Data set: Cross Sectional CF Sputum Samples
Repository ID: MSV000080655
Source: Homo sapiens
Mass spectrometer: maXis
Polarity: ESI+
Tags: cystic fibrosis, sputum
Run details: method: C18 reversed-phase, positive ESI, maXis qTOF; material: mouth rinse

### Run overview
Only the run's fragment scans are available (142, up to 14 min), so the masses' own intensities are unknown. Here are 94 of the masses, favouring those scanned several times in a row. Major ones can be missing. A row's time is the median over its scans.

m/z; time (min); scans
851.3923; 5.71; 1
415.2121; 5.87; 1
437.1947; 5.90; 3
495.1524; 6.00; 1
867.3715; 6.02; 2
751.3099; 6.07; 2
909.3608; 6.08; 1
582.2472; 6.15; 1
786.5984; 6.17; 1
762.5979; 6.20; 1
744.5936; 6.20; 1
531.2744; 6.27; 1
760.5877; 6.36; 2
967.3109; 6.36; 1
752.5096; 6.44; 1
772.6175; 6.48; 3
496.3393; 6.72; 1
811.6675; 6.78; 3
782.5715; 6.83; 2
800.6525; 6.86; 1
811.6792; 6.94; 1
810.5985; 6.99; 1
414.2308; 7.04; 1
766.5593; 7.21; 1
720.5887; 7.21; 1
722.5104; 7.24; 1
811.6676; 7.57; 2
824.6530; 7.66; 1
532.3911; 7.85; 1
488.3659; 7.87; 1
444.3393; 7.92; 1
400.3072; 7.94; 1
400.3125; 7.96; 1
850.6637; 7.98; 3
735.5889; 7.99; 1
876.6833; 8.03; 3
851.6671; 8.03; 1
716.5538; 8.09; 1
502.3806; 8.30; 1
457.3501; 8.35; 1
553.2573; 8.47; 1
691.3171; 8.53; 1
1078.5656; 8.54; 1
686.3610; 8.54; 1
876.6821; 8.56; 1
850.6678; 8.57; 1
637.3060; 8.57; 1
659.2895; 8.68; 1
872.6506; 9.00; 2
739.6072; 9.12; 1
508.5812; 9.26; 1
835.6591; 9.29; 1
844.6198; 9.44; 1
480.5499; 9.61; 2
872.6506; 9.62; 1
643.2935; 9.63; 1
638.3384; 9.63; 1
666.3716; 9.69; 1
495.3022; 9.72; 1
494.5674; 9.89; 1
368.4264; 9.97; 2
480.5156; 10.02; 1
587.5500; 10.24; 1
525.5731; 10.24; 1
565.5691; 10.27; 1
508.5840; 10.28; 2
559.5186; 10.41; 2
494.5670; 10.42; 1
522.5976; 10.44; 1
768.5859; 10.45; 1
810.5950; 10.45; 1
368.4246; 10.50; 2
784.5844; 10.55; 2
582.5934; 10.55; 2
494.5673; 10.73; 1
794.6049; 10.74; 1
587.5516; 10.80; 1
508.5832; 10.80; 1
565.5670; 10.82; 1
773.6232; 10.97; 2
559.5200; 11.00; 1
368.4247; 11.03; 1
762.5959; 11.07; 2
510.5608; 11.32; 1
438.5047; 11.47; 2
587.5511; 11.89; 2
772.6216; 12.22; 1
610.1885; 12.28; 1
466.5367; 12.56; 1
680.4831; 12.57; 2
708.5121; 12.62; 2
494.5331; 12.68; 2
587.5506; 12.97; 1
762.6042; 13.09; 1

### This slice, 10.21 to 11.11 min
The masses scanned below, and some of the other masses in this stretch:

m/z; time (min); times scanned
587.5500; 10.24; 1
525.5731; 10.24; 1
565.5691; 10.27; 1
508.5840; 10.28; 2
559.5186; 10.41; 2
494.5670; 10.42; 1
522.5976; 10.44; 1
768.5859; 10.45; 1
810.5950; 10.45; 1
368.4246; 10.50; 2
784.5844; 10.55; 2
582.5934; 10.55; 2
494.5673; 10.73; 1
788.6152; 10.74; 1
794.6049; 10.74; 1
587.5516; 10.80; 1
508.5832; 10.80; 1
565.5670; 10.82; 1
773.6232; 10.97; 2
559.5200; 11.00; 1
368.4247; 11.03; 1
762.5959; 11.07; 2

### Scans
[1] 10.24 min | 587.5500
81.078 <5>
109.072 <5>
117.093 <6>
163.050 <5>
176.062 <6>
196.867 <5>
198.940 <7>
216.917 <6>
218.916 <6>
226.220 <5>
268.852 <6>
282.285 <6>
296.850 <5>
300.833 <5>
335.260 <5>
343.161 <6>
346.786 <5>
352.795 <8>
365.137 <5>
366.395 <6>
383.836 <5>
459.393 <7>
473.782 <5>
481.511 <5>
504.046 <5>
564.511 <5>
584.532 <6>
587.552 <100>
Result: Tentative composition C36H72N2NaO2+. Another ion of the same compound would help confirm this.

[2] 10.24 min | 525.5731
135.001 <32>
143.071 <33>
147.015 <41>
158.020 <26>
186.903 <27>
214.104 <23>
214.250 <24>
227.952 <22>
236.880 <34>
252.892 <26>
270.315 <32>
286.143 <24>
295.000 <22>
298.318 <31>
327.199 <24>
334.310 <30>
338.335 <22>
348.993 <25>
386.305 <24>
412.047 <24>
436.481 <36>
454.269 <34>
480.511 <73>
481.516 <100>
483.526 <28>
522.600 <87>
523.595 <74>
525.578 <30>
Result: Neutral losses: C3H6 to 483.526. Fragments with one fitting formula: 143.071 C7H11O3+.

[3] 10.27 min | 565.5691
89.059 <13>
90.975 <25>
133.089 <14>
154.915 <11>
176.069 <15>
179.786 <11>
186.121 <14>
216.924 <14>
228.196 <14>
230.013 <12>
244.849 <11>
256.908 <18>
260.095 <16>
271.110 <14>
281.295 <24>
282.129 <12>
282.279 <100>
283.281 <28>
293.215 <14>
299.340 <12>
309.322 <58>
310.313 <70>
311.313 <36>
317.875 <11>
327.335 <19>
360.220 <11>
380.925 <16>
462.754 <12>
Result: Tentative composition C36H73N2O2+. A better scan would help confirm this.

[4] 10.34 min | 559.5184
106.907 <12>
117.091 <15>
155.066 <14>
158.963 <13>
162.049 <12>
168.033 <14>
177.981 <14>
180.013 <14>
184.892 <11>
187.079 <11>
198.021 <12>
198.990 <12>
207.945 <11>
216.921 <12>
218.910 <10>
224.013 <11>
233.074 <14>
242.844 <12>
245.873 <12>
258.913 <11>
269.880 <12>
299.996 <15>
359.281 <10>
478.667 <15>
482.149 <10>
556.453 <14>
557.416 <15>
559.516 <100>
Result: The ion is C34H68N2NaO2+. Another ion of the same compound would help confirm this. Some main peaks are unassigned, so the spectrum may be mixed.

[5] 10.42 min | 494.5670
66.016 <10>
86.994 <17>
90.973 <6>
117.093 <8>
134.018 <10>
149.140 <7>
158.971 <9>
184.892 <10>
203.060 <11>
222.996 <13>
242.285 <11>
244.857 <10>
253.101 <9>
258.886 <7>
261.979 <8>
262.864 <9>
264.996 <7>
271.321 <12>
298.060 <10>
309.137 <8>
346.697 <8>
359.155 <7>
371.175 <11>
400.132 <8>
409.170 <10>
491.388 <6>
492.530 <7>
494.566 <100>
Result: Tentative composition C34H72N+. A better scan would help confirm this.

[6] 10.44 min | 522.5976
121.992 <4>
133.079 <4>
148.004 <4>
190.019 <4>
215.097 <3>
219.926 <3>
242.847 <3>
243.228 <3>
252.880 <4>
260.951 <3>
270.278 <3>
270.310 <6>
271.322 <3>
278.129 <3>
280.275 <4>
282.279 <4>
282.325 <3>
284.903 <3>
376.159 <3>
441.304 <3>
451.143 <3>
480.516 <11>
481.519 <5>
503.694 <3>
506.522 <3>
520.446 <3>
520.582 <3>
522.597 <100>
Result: Tentative composition C36H76N+.

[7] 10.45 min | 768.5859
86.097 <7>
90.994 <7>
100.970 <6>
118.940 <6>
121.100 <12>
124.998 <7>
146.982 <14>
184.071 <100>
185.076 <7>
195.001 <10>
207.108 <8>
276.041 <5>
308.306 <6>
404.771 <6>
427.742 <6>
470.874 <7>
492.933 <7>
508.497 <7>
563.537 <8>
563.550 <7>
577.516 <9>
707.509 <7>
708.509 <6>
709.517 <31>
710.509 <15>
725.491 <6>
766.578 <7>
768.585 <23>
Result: Tentative composition C44H83NO7P+. A better scan would help confirm this.

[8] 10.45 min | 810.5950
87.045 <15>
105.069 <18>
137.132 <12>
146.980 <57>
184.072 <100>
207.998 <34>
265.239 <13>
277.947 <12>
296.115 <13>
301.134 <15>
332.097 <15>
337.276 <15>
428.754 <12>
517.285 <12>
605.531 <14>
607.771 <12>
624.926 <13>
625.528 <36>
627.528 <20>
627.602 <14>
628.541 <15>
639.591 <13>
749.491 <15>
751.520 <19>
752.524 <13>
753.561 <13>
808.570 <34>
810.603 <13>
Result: Tentative composition C46H85NO8P+. A better scan would help confirm this.

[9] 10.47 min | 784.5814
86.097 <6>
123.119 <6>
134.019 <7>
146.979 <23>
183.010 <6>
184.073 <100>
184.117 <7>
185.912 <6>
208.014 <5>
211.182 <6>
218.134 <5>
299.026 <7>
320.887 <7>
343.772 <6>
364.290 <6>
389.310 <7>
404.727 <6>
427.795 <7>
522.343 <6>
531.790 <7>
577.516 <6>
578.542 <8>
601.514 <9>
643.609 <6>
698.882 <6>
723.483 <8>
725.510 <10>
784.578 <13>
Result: C44H83NO8P+; most likely C44H82NO8P as [M+H]+. No structure assigned. Estimated probability 0.78.
Peak assignments: m/z 86.097 C5H12N+ | m/z 577.516 C37H69O4+ | m/z 725.510 C41H74O8P+ loss of C3H9N

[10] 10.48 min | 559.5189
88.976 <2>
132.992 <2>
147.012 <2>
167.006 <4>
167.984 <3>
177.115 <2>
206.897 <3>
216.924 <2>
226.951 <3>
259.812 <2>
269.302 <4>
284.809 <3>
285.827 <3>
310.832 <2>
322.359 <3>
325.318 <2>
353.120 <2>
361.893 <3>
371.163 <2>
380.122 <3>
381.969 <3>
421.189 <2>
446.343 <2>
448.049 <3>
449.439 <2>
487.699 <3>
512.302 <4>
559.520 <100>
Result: Tentative composition C34H68N2NaO2+. Another ion of the same compound would help confirm this.

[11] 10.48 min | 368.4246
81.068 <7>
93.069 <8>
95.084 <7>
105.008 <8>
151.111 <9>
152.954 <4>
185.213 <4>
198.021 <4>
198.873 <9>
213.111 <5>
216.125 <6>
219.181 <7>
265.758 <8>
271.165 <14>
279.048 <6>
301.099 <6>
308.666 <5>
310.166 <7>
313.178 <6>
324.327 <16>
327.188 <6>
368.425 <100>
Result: Tentative composition C25H54N+. A better scan would help confirm this.

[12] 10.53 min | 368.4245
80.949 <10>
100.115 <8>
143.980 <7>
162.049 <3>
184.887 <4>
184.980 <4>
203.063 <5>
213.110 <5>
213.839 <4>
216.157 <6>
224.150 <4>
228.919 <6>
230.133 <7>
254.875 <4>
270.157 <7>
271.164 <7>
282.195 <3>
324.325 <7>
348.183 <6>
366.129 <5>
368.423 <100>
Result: Tentative composition C25H54N+. A better scan would help confirm this.

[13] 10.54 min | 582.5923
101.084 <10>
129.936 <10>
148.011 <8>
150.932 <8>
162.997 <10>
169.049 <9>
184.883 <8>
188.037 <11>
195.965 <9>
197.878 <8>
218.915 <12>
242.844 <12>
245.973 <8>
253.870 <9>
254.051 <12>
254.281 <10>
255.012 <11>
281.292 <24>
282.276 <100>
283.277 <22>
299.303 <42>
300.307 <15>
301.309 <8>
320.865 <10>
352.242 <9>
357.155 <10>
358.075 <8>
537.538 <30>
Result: Tentative composition C36H76N3O2+. Another ion of the same compound would help confirm this. Some main peaks are unassigned, so the spectrum may be mixed.

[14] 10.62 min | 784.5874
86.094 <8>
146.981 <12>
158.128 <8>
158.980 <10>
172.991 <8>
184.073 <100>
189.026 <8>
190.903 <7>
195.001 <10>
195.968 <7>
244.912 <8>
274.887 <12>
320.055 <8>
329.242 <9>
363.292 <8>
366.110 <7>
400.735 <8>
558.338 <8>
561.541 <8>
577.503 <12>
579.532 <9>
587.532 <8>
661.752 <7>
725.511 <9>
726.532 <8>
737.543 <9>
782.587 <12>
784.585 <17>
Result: C44H83NO8P+; most likely C44H82NO8P as [M+H]+. No structure assigned. Estimated probability 0.74. Class: Glycerophospholipids.
Peak assignments: m/z 561.541 C41H69+ | m/z 579.532 C37H71O4+ | m/z 725.511 C41H74O8P+ loss of C3H9N | m/z 737.543 C43H78O7P+ loss of CH5NO | m/z 784.585 C44H83NO8P+ precursor

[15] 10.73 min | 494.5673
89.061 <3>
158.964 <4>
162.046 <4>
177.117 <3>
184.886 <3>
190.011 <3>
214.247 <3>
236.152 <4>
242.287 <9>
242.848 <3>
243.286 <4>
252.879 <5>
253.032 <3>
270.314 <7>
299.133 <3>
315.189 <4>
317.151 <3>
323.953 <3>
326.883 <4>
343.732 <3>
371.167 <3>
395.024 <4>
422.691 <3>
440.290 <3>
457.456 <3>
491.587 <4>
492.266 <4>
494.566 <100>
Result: Tentative composition C34H72N+. A better scan would help confirm this.

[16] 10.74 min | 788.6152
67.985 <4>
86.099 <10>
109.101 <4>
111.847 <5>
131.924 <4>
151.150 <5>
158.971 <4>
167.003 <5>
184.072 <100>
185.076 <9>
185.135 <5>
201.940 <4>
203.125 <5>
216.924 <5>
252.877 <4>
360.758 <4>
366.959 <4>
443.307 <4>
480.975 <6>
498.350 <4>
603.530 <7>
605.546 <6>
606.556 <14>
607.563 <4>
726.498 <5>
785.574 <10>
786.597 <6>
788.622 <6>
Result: Level 3: PC 36:1 | C44H86NO8P | [M+H]+.
Peak assignments: m/z 109.101 C8H13+ | m/z 603.530 C39H71O4+ | m/z 607.563 C39H75O4+ | m/z 788.622 C44H87NO8P+ precursor

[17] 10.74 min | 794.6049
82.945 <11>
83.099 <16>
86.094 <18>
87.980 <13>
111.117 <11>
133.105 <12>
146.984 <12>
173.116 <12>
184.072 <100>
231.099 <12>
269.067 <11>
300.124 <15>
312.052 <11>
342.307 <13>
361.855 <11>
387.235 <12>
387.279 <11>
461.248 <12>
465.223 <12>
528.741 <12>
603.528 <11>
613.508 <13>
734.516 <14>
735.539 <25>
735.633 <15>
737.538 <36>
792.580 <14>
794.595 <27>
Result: Tentative composition C46H85NO7P+. A better scan would help confirm this.

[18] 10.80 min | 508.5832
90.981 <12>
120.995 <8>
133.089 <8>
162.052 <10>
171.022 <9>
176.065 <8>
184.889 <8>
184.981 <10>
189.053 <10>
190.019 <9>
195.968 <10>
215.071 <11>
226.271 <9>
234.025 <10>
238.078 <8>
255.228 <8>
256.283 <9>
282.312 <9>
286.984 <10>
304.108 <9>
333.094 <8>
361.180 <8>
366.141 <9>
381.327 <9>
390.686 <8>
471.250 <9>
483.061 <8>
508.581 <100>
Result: Tentative composition C35H74N+. A better scan would help confirm this.

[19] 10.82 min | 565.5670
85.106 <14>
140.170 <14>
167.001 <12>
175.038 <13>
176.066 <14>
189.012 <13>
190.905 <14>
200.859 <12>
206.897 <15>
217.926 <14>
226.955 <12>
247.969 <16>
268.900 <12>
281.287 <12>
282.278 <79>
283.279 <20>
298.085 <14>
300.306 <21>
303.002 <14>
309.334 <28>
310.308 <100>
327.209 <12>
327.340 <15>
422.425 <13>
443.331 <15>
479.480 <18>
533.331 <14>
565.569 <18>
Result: Tentative composition C36H73N2O2+. Some main peaks are unassigned, so the spectrum may be mixed.

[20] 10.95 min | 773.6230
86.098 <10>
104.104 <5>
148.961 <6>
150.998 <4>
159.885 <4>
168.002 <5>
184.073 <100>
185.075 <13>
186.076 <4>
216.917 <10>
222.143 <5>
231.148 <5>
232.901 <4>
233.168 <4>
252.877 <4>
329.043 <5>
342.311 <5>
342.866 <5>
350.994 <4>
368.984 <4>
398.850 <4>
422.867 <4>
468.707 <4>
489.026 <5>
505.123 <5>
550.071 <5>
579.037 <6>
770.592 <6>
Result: A weak lead: PC O-36:2, C44H86NO7P, [M+H]+. The selected precursor is its M+1 isotope peak. Estimated probability 0.57.

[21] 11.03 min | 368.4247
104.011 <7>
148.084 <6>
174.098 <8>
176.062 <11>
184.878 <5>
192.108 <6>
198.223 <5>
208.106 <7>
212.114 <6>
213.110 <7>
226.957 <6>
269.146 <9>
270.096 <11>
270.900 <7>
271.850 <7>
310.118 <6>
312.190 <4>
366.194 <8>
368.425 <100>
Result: Tentative composition C25H54N+.

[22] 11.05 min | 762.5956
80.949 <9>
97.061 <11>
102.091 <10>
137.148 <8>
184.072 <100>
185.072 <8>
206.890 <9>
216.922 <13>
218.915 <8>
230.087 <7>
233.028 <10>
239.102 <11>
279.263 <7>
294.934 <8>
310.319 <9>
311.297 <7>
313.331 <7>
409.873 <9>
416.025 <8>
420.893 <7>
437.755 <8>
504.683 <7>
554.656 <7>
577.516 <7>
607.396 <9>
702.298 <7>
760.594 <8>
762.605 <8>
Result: Lipid: PC 34:0 (C42H84NO8P, [M+H]+).
Peak assignments: m/z 102.091 C5H12NO+ | m/z 311.297 C20H39O2+ | m/z 577.516 C37H69O4+ | m/z 762.605 C42H85NO8P+ precursor

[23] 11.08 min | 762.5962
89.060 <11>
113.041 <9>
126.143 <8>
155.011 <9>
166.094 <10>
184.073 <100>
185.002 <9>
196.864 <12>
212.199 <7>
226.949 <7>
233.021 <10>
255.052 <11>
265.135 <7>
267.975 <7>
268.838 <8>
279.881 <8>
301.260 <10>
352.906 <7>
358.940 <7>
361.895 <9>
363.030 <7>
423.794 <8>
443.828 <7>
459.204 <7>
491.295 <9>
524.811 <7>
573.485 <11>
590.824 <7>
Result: phosphatidylcholine; PC 34:0; C42H84NO8P; [M+H]+.
Peak assignments: m/z 155.011 C3H8O5P+ | m/z 212.199 C13H26NO+ | m/z 233.021 C8H10O6P+

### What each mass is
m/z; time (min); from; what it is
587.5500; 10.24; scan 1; tentatively C36H72N2NaO2+
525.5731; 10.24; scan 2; unlabelled
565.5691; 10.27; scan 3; tentatively C36H73N2O2+
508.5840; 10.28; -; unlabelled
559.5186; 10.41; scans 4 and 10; probably C34H68N2NaO2+ (the spectrum may be mixed)
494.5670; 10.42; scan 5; tentatively C34H72N+
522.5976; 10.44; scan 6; tentatively C36H76N+
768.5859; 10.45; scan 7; tentatively C44H83NO7P+
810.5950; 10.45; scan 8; tentatively C46H85NO8P+
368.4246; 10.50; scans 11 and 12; tentatively C25H54N+
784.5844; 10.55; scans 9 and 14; probably C44H82NO8P [M+H]+
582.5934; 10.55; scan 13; tentatively C36H76N3O2+ (the spectrum may be mixed)
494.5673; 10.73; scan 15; tentatively C34H72N+
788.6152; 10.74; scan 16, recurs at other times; PC 36:1, C44H86NO8P [M+H]+ (perhaps background, or a peak's tail)
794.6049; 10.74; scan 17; tentatively C46H85NO7P+
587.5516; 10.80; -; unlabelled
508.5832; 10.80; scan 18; tentatively C35H74N+
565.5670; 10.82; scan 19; tentatively C36H73N2O2+ (the spectrum may be mixed)
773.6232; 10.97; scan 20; perhaps an isotope peak of C44H87NO7P+
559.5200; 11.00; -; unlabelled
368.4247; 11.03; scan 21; tentatively C25H54N+
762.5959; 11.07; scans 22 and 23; PC 34:0, C42H84NO8P [M+H]+